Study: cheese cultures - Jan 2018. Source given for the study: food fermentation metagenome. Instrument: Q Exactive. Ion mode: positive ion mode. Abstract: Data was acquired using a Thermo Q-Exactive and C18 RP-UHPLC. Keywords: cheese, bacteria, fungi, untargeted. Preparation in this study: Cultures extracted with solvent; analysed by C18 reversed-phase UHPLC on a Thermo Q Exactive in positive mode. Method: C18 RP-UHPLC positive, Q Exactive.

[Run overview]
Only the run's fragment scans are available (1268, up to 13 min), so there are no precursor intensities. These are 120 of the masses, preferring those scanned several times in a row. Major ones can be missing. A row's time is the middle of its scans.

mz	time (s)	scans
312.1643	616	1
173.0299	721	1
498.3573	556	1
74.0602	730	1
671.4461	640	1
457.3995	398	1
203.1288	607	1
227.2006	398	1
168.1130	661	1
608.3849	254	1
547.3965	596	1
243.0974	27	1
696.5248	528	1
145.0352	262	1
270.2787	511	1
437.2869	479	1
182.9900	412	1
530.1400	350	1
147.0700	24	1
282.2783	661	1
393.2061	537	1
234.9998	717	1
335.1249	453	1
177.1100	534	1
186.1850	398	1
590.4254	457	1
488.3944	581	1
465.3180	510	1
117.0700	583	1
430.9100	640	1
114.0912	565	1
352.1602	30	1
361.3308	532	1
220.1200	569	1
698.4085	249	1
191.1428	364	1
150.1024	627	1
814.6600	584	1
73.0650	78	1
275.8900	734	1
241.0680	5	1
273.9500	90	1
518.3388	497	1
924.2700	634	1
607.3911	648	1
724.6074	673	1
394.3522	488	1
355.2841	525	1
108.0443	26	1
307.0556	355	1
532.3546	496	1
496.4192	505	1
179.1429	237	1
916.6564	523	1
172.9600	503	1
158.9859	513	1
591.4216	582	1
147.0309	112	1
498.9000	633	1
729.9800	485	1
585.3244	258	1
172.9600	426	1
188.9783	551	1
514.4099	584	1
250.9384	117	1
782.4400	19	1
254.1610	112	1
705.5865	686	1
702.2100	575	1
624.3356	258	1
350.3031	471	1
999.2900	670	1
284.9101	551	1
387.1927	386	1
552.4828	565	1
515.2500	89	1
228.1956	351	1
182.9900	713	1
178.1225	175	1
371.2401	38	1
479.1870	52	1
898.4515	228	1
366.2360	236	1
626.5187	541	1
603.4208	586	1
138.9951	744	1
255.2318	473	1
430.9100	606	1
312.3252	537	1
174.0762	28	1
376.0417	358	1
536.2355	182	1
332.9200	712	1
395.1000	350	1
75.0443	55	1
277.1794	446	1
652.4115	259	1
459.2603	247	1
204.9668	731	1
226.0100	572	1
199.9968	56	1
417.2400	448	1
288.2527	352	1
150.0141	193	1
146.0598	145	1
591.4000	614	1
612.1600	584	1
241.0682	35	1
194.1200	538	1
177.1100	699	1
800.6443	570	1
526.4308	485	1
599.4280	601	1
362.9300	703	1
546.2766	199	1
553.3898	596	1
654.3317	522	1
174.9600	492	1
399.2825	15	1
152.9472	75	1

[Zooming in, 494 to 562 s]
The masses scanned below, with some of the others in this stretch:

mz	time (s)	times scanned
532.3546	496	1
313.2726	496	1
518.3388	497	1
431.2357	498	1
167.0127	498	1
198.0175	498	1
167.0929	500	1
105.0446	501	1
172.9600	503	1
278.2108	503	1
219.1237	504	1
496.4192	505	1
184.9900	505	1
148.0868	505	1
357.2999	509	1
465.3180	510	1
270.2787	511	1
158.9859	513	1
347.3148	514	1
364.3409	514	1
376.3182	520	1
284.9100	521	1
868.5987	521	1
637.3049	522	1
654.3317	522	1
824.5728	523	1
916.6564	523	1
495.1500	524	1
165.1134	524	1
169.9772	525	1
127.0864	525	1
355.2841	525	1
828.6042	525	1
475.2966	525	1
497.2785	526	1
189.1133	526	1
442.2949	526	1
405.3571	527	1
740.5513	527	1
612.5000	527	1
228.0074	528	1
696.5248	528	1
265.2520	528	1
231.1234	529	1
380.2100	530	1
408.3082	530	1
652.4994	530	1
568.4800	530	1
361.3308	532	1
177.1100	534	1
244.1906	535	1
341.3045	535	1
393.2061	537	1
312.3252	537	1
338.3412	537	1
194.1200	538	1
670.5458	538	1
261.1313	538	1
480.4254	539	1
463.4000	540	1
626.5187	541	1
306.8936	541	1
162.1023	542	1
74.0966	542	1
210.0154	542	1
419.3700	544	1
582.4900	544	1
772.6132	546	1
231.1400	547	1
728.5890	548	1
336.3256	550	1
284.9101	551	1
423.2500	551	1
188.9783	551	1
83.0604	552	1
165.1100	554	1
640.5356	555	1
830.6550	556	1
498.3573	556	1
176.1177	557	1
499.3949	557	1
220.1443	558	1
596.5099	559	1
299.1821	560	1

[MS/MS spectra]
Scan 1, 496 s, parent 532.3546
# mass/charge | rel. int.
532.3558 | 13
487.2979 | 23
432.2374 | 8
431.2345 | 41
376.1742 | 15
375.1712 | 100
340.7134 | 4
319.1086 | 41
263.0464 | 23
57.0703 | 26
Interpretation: Ranked ion formulas (unconfirmed): C31H51NO4P+ 0.30. Mass differences fit C2H7N to 487.2979. Fragments with one fitting formula: 57.0703 C4H9+.

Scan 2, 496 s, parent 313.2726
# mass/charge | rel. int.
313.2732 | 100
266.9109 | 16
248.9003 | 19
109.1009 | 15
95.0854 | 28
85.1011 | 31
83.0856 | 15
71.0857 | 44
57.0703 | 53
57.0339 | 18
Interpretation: A weak lead: MG 16:0, C19H38O4, [M+H-H2O]+. Estimated probability 0.70.
Annotated peaks: 57.0339 = C3H5O+; 57.0703 = C4H9+; 71.0857 = C5H11+; 83.0856 = C6H11+; 85.1011 = C6H13+; 95.0854 = C7H11+; 109.1009 = C8H13+; 313.2732 = C19H37O3+ (precursor)

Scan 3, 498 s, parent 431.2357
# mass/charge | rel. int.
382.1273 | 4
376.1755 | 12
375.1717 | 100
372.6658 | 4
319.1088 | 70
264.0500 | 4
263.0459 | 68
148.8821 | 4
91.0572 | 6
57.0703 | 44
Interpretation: C25H36O4P+; most likely C25H35O4P as [M+H]+. No structure assigned. Estimated probability 0.72.
Annotated peaks: 57.0703 = C4H9+; 263.0459 = C13H12O4P+ (loss of C12H24); 319.1088 = C17H20O4P+ (loss of C8H16); 375.1717 = C21H28O4P+ (loss of C4H8)

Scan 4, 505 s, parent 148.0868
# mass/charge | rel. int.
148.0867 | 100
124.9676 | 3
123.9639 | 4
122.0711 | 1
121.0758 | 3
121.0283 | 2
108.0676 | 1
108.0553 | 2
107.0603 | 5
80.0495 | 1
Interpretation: Ion formula C8H10N3+; adduct and structure open. Estimated probability 1.00.
Annotated peaks: 80.0495 = C5H6N+ (loss of C3H4N2); 107.0603 = C6H7N2+ (loss of C2H3N); 108.0553 = C5H6N3+ (loss of C3H4); 108.0676 = C6H8N2+•; 121.0758 = C7H9N2+ (loss of HCN); 122.0711 = C6H8N3+ (loss of C2H2); 148.0867 = C8H10N3+ (precursor)

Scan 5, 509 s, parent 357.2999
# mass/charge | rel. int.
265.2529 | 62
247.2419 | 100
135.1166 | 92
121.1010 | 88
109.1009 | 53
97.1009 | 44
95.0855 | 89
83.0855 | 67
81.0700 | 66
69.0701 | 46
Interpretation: Lipid MG 18:1 (C21H40O4, [M+H]+); chains and positions are not fixed. Estimated probability 0.97.
Annotated peaks: 69.0701 = C5H9+; 81.0700 = C6H9+; 83.0855 = C6H11+; 95.0855 = C7H11+; 97.1009 = C7H13+; 109.1009 = C8H13+; 121.1010 = C9H13+; 135.1166 = C10H15+; 247.2419 = C18H31+; 265.2529 = C18H33O+ (loss of C3H8O3)

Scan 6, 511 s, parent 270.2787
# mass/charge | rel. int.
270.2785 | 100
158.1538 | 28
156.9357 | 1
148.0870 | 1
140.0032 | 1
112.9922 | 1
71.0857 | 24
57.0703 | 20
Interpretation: Ion formula C17H36NO+; adduct and structure open. Estimated probability 1.00.
Annotated peaks: 57.0703 = C4H9+; 71.0857 = C5H11+ (loss of C12H25NO); 158.1538 = C9H20NO+ (loss of C8H16); 270.2785 = C17H36NO+ (precursor)

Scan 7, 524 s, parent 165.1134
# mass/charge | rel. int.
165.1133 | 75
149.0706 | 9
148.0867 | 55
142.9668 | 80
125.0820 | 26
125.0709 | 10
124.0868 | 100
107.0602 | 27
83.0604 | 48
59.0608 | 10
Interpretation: Ion formula C8H13N4+; adduct and structure open. Estimated probability 1.00.
Annotated peaks: 59.0608 = C2H7N2+ (loss of C6H6N2); 83.0604 = C4H7N2+ (loss of C4H6N2); 107.0602 = C6H7N2+ (loss of C2H6N2); 124.0868 = C6H10N3+ (loss of C2H3N); 125.0820 = C5H9N4+ (loss of C3H4); 148.0867 = C8H10N3+ (loss of NH3); 165.1133 = C8H13N4+ (precursor)

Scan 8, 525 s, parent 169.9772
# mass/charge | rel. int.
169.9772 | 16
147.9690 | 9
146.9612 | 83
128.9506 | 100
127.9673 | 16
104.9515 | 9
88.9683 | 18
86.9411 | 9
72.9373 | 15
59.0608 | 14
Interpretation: Reads as inorganic or metal-containing ion. Estimated probability 0.80.

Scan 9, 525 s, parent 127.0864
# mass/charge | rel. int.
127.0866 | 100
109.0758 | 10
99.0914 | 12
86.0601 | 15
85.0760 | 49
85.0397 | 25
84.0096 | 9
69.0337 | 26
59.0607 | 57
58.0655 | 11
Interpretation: Ion formula C6H11N2O+; adduct and structure open. Estimated probability 1.00.
Annotated peaks: 58.0655 = C3H8N+ (loss of C3H3NO); 59.0607 = C2H7N2+ (loss of C4H4O); 69.0337 = C4H5O+ (loss of C2H6N2); 85.0397 = C3H5N2O+ (loss of C3H6); 85.0760 = C4H9N2+ (loss of C2H2O); 86.0601 = C4H8NO+ (loss of C2H3N); 99.0914 = C5H11N2+ (loss of CO); 109.0758 = C6H9N2+ (loss of H2O); 127.0866 = C6H11N2O+ (precursor)

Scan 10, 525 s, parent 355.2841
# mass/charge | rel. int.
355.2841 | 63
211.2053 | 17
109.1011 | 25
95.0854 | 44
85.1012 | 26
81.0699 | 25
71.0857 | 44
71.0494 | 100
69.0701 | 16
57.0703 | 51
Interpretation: Ion formula probably C21H39O4+.
Annotated peaks: 57.0703 = C4H9+; 69.0701 = C5H9+; 71.0494 = C4H7O+; 71.0857 = C5H11+; 81.0699 = C6H9+; 85.1012 = C6H13+; 95.0854 = C7H11+; 109.1011 = C8H13+; 211.2053 = C14H27O+ (loss of C7H12O3); 355.2841 = C21H39O4+ (precursor)

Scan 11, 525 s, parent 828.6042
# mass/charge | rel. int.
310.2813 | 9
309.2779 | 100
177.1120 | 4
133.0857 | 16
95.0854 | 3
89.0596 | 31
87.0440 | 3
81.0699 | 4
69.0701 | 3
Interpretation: [M+NH4]+ of C42H82O14; a weak lead is CCCCCCCCC=CCCCCCCCC(=O)OCCOCCOCCOCCOCCOCCOCCOCCOCCOCCOCCOCCO or something close to it. Estimated probability 0.69.
Annotated peaks: 89.0596 = C4H9O2+; 133.0857 = C6H13O3+; 309.2779 = C20H37O2+

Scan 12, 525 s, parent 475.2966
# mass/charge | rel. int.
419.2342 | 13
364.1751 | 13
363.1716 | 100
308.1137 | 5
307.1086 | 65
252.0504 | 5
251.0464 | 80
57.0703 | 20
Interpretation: C28H44O4P+; most likely C28H43O4P as [M+H]+. No structure assigned. Estimated probability 0.90. Class: Organic phosphoric acids and derivatives.
Annotated peaks: 57.0703 = C4H9+; 251.0464 = C12H12O4P+; 307.1086 = C16H20O4P+ (loss of C12H24); 363.1716 = C20H28O4P+ (loss of C8H16); 419.2342 = C24H36O4P+ (loss of C4H8)

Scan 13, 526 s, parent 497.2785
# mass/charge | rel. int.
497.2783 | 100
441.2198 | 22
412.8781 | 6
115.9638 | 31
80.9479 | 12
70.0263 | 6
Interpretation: Appears at about the same time as scan 12, and together they fit one molecule, C28H43O4P, as [M+H]+ there and [M+Na]+ here. The ion is then C28H43NaO4P+.

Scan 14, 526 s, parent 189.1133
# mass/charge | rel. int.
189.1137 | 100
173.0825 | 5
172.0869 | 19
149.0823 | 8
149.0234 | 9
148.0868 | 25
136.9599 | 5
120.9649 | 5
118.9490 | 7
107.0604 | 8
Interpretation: Ion formula C10H13N4+; adduct and structure open. Estimated probability 0.99.
Annotated peaks: 107.0604 = C6H7N2+ (loss of C4H6N2); 148.0868 = C8H10N3+ (loss of C2H3N); 149.0823 = C7H9N4+ (loss of C3H4); 172.0869 = C10H10N3+ (loss of NH3); 173.0825 = C9H9N4+ (loss of CH4); 189.1137 = C10H13N4+ (precursor)

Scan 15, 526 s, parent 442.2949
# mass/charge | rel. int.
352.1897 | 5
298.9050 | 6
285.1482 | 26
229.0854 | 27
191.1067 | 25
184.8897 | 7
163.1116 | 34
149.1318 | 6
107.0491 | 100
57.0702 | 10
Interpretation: C27H40NO4+; most likely C27H36O4 as [M+NH4]+. No structure assigned. Estimated probability 0.94. Class: Benzene and substituted derivatives.
Annotated peaks: 57.0702 = C4H9+; 107.0491 = C7H7O+; 149.1318 = C11H17+; 163.1116 = C11H15O+; 191.1067 = C12H15O2+; 229.0854 = C14H13O3+; 285.1482 = C18H21O3+ (loss of C9H19NO)

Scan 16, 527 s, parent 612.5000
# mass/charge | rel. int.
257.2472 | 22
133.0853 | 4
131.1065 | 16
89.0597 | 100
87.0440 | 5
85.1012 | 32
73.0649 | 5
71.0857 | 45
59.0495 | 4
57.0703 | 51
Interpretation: [M+NH4]+ of C32H66O9; a weak lead is CCCCCCCCCCCCOCCOCCOCCOCCOCCOCCOCCOCCOCCCC or something close to it. Estimated probability 0.63. Class: Organooxygen compounds.
Annotated peaks: 57.0703 = C4H9+; 59.0495 = C3H7O+; 71.0857 = C5H11+; 73.0649 = C4H9O+; 85.1012 = C6H13+; 87.0440 = C4H7O2+; 131.1065 = C7H15O2+; 257.2472 = C16H33O2+

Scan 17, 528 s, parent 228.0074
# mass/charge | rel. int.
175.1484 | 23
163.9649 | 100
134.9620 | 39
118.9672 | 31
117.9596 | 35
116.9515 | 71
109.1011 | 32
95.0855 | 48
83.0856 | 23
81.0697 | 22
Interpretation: Reads as inorganic or metal-containing ion. Estimated probability 0.80.

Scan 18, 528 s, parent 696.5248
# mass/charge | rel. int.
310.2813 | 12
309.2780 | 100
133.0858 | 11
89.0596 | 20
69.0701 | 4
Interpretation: [M+NH4]+ of C36H70O11; a weak lead is CCCCCCCCC=CCCCCCCCC(=O)OCCOCCOCCOCCOCCOCCOCCOCCOCCO or something close to it. Estimated probability 0.65. Class: Fatty Acyls.
Annotated peaks: 89.0596 = C4H9O2+; 133.0858 = C6H13O3+; 309.2780 = C20H37O2+

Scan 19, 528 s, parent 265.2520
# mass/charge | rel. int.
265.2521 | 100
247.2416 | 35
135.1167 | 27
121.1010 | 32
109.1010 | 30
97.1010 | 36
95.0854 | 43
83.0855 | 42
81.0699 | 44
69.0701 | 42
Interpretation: [M+H-H2O]+ of FA 18:1, C18H34O2; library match, given at the level the spectrum supports. The chain is known only by its carbons and double bonds. (fatty acid).
Annotated peaks: 69.0701 = C5H9+ (loss of C13H24O); 81.0699 = C6H9+ (loss of C12H24O); 83.0855 = C6H11+ (loss of C12H22O); 95.0854 = C7H11+ (loss of C11H22O); 97.1010 = C7H13+ (loss of C11H20O); 109.1010 = C8H13+ (loss of C10H20O); 121.1010 = C9H13+ (loss of C9H20O); 135.1167 = C10H15+ (loss of C8H18O); 247.2416 = C18H31+ (loss of H2O); 265.2521 = C18H33O+ (precursor)

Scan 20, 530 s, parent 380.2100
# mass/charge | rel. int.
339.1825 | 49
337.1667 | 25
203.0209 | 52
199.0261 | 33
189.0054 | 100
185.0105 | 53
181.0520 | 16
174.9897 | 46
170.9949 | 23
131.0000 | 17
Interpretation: Reads as metal adduct ion. Estimated probability 0.87.

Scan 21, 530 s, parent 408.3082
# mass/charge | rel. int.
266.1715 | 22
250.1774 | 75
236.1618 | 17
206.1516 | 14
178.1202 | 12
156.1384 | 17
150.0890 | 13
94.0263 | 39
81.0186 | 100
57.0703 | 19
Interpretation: Fragments with one fitting formula: 156.1384 C9H18NO+, 57.0703 C4H9+.

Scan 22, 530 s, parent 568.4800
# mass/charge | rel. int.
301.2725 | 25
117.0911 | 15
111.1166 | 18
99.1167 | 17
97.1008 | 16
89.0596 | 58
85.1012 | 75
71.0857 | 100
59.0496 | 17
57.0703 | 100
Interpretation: C30H66NO8+; most likely C30H62O8 as [M+NH4]+. No structure assigned. Estimated probability 0.99. Class: Organooxygen compounds.
Annotated peaks: 57.0703 = C4H9+; 59.0496 = C3H7O+; 71.0857 = C5H11+; 85.1012 = C6H13+; 97.1008 = C7H13+; 99.1167 = C7H15+; 111.1166 = C8H15+; 117.0911 = C6H13O2+; 301.2725 = C18H37O3+

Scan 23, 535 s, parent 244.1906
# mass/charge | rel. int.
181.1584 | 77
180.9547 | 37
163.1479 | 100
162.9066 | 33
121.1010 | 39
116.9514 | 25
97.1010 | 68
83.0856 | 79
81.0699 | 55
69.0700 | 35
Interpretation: Ion formula C13H26NO3+; adduct and structure open. Estimated probability 1.00. Class: Fatty Acyls.
Annotated peaks: 69.0700 = C5H9+ (loss of C8H17NO3); 81.0699 = C6H9+ (loss of C7H17NO3); 83.0856 = C6H11+ (loss of C7H15NO3); 97.1010 = C7H13+ (loss of C6H13NO3); 121.1010 = C9H13+; 163.1479 = C12H19+; 181.1584 = C12H21O+ (loss of CH5NO2)

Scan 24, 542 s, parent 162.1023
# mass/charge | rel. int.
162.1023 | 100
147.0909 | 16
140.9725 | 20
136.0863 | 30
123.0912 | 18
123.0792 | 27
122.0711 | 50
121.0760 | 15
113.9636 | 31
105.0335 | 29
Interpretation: Ion formula C9H12N3+; adduct and structure open. Estimated probability 0.97.
Annotated peaks: 121.0760 = C7H9N2+ (loss of C2H3N); 122.0711 = C6H8N3+ (loss of C3H4); 123.0792 = C6H9N3+•; 123.0912 = C7H11N2+ (loss of C2HN); 136.0863 = C7H10N3+ (loss of C2H2); 162.1023 = C9H12N3+ (precursor)

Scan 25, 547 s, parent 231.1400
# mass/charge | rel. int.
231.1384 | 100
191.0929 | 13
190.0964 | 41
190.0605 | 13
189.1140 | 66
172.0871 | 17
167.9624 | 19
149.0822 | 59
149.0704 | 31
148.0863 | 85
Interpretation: No confident match or formula.

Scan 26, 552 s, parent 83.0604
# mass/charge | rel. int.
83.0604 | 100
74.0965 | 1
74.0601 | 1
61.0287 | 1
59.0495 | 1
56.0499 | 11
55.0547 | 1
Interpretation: C4H7N2+; most likely C4H6N2 as [M+H]+. No structure assigned. Estimated probability 0.95.
Possible structures for C4H6N2 [M+H]+ (probability): Fomepizole, Cc1cn[nH]c1, p=0.19; 4-methylimidazole, Cc1cnc[nH]1, p=0.07; none of these, p=0.74
Annotated peaks: 56.0499 = C3H6N+ (loss of HCN); 83.0604 = C4H7N2+ (precursor)

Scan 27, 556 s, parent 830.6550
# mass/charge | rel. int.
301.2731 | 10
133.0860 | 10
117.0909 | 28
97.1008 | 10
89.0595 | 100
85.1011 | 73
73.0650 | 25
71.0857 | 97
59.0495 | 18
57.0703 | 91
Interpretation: Ion formula probably C43H92NO13+. Estimated probability 0.61.
Annotated peaks: 57.0703 = C4H9+; 59.0495 = C3H7O+; 71.0857 = C5H11+; 73.0650 = C4H9O+; 85.1011 = C6H13+; 89.0595 = C4H9O2+; 97.1008 = C7H13+; 117.0909 = C6H13O2+; 133.0860 = C6H13O3+; 301.2731 = C18H37O3+

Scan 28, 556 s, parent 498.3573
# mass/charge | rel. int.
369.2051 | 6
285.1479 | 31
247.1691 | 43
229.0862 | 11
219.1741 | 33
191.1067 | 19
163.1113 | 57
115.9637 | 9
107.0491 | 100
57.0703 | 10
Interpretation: C31H48NO4+; most likely C31H44O4 as [M+NH4]+. No structure assigned. Estimated probability 0.88.
Annotated peaks: 57.0703 = C4H9+; 107.0491 = C7H7O+; 163.1113 = C11H15O+; 191.1067 = C12H15O2+; 219.1741 = C15H23O+; 229.0862 = C14H13O3+; 247.1691 = C16H23O2+; 285.1479 = C18H21O3+; 369.2051 = C23H29O4+ (loss of C8H19N)

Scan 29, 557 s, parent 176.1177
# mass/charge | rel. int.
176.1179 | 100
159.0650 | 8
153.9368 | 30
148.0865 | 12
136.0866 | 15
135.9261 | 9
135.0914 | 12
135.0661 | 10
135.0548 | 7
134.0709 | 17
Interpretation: Ion formula probably C10H14N3+.

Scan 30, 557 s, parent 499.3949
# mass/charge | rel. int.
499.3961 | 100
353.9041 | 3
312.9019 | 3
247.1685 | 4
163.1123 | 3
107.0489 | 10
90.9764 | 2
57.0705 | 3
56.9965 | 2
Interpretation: C27H56NaO6+; most likely C27H56O6 as [M+Na]+. No structure assigned. Another ion of the same compound would help confirm this. Estimated probability 0.80.
Annotated peaks: 56.9965 = C2HO2+; 57.0705 = C4H9+; 107.0489 = C7H7O+; 163.1123 = C11H15O+; 499.3961 = C27H56NaO6+ (precursor)

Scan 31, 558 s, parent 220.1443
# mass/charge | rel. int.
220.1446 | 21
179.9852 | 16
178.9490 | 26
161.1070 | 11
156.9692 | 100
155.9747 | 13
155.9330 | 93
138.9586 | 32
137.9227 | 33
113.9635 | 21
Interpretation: Fragments with one fitting formula: 161.1070 C10H13N2+.

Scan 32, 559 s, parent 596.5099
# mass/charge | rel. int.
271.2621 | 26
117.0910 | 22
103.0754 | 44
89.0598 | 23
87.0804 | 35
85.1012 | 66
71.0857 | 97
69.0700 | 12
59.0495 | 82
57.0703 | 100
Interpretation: [M+NH4]+ of C32H66O8; a weak lead is CCCCCCCCCCCCCOCC(C)OCC(C)OCC(C)OCC(C)OCC(C)OCCOCCO or something close to it. Estimated probability 0.51. Class: Organooxygen compounds.
Possible structures for C32H66O8 [M+NH4]+ (probability): CCCCCCCCCCCCCOCC(C)OCC(C)OCC(C)OCC(C)OCC(C)OCCOCCO, p=0.25; CCCCCCCCCCCCCCOCC(C)OCC(C)OCC(C)OCC(C)OCCOCCOCCO, p=0.03; none of these, p=0.72
Annotated peaks: 57.0703 = C4H9+; 59.0495 = C3H7O+; 69.0700 = C5H9+; 71.0857 = C5H11+; 85.1012 = C6H13+; 87.0804 = C5H11O+; 103.0754 = C5H11O2+; 117.0910 = C6H13O2+; 271.2621 = C17H35O2+

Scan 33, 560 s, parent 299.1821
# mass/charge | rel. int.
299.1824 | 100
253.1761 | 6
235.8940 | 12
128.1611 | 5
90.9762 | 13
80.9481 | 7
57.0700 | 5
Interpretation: Reads as inorganic or metal-containing ion. This scan alone may not settle the call. Estimated probability 0.78.

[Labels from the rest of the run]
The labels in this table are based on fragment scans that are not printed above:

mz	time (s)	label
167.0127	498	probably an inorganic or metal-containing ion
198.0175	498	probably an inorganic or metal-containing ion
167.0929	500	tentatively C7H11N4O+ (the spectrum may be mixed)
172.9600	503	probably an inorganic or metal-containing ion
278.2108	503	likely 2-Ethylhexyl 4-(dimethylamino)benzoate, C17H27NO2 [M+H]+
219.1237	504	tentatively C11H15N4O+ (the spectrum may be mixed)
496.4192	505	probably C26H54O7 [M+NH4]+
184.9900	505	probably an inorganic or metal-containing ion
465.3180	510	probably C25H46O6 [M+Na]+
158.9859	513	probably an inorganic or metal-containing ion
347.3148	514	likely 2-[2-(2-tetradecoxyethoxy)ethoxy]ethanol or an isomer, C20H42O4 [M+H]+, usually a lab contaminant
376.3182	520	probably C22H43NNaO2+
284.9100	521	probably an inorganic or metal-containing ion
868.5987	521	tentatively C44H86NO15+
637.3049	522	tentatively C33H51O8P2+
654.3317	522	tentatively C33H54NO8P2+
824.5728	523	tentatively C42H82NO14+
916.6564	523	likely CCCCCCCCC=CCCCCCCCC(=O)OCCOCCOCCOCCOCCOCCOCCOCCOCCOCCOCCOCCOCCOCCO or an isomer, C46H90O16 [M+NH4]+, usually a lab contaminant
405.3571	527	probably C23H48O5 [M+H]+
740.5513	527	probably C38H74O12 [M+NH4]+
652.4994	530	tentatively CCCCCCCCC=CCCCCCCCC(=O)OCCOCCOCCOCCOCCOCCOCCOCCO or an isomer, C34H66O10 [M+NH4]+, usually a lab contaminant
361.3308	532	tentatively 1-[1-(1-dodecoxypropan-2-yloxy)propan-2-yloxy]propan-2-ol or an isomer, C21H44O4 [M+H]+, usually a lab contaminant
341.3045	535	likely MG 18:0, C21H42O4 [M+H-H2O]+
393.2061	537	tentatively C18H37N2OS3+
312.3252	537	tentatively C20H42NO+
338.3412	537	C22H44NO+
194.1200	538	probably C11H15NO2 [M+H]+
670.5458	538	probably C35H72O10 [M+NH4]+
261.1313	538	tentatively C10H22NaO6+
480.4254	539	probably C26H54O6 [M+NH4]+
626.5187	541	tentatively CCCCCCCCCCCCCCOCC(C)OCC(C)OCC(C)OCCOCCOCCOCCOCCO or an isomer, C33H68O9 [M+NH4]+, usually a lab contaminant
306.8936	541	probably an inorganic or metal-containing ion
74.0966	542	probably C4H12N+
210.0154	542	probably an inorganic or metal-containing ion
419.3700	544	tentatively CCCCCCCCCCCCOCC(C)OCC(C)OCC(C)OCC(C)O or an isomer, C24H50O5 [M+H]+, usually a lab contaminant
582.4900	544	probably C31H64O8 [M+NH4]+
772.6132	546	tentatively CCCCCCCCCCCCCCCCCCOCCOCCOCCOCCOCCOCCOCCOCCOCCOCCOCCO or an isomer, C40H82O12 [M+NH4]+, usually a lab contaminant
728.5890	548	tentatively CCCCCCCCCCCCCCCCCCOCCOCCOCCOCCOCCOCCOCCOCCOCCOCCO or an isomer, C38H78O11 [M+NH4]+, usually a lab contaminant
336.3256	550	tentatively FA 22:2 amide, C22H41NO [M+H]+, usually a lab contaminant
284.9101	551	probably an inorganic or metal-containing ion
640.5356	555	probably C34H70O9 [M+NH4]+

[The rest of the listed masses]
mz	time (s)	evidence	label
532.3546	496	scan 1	no label
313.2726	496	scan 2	tentatively MG 16:0, C19H38O4 [M+H-H2O]+
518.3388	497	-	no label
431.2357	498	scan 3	probably C25H35O4P [M+H]+
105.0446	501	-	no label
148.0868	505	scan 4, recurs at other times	C8H10N3+ (perhaps background, or a peak's tail)
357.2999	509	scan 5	MG 18:1, C21H40O4 [M+H]+
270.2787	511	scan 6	C17H36NO+
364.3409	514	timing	probably [M+NH4]+ of the molecule that gives 347.3148 (likely 2-[2-(2-tetradecoxyethoxy)ethoxy]ethanol or an isomer), usually a lab contaminant
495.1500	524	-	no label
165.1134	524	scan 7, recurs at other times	C8H13N4+ (perhaps background, or a peak's tail)
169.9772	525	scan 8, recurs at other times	probably an inorganic or metal-containing ion (perhaps background, or a peak's tail)
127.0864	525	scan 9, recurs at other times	C6H11N2O+ (perhaps background, or a peak's tail)
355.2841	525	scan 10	tentatively C21H39O4+
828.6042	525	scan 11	tentatively CCCCCCCCC=CCCCCCCCC(=O)OCCOCCOCCOCCOCCOCCOCCOCCOCCOCCOCCOCCO or an isomer, C42H82O14 [M+NH4]+, usually a lab contaminant
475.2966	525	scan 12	probably C28H43O4P [M+H]+
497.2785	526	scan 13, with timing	probably [M+Na]+ of the molecule that gives 475.2966 (C28H43O4P)
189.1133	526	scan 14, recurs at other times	C10H13N4+ (perhaps background, or a peak's tail)
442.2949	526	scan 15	probably C27H36O4 [M+NH4]+
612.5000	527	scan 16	tentatively CCCCCCCCCCCCOCCOCCOCCOCCOCCOCCOCCOCCOCCCC or an isomer, C32H66O9 [M+NH4]+, usually a lab contaminant
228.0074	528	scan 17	probably an inorganic or metal-containing ion
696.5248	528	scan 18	tentatively CCCCCCCCC=CCCCCCCCC(=O)OCCOCCOCCOCCOCCOCCOCCOCCOCCO or an isomer, C36H70O11 [M+NH4]+, usually a lab contaminant
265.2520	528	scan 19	putatively FA 18:1, C18H34O2 [M+H-H2O]+
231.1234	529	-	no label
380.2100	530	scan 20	probably a metal adduct ion
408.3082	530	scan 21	no label
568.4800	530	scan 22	probably C30H62O8 [M+NH4]+
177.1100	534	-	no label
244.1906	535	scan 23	C13H26NO3+
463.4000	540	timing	probably [M+H]+ of the molecule that gives 480.4254 (C26H54O6)
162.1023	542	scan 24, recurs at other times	C9H12N3+ (perhaps background, or a peak's tail)
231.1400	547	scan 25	no label
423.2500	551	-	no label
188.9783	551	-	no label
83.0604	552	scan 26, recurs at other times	probably C4H6N2 [M+H]+ (perhaps background, or a peak's tail)
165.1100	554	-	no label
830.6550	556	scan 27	tentatively C43H92NO13+
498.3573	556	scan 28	probably C31H44O4 [M+NH4]+
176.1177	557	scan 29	tentatively C10H14N3+
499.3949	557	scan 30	probably C27H56O6 [M+Na]+
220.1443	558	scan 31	no label
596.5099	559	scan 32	tentatively CCCCCCCCCCCCCOCC(C)OCC(C)OCC(C)OCC(C)OCC(C)OCCOCCO or an isomer, C32H66O8 [M+NH4]+, usually a lab contaminant
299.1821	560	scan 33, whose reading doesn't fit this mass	no label

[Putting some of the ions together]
- At 514 s, 2 masses probably come from one molecule, likely 2-[2-(2-tetradecoxyethoxy)ethoxy]ethanol or an isomer (C20H42O4), usually a lab contaminant: 347.3148 [M+H]+ and 364.3409 [M+NH4]+.
- At 525 s, 2 masses probably come from one molecule, C28H43O4P: 475.2966 [M+H]+ and 497.2785 [M+Na]+.
- At 539 s, 2 masses probably come from one molecule, C26H54O6: 480.4254 [M+NH4]+ and 463.4000 [M+H]+.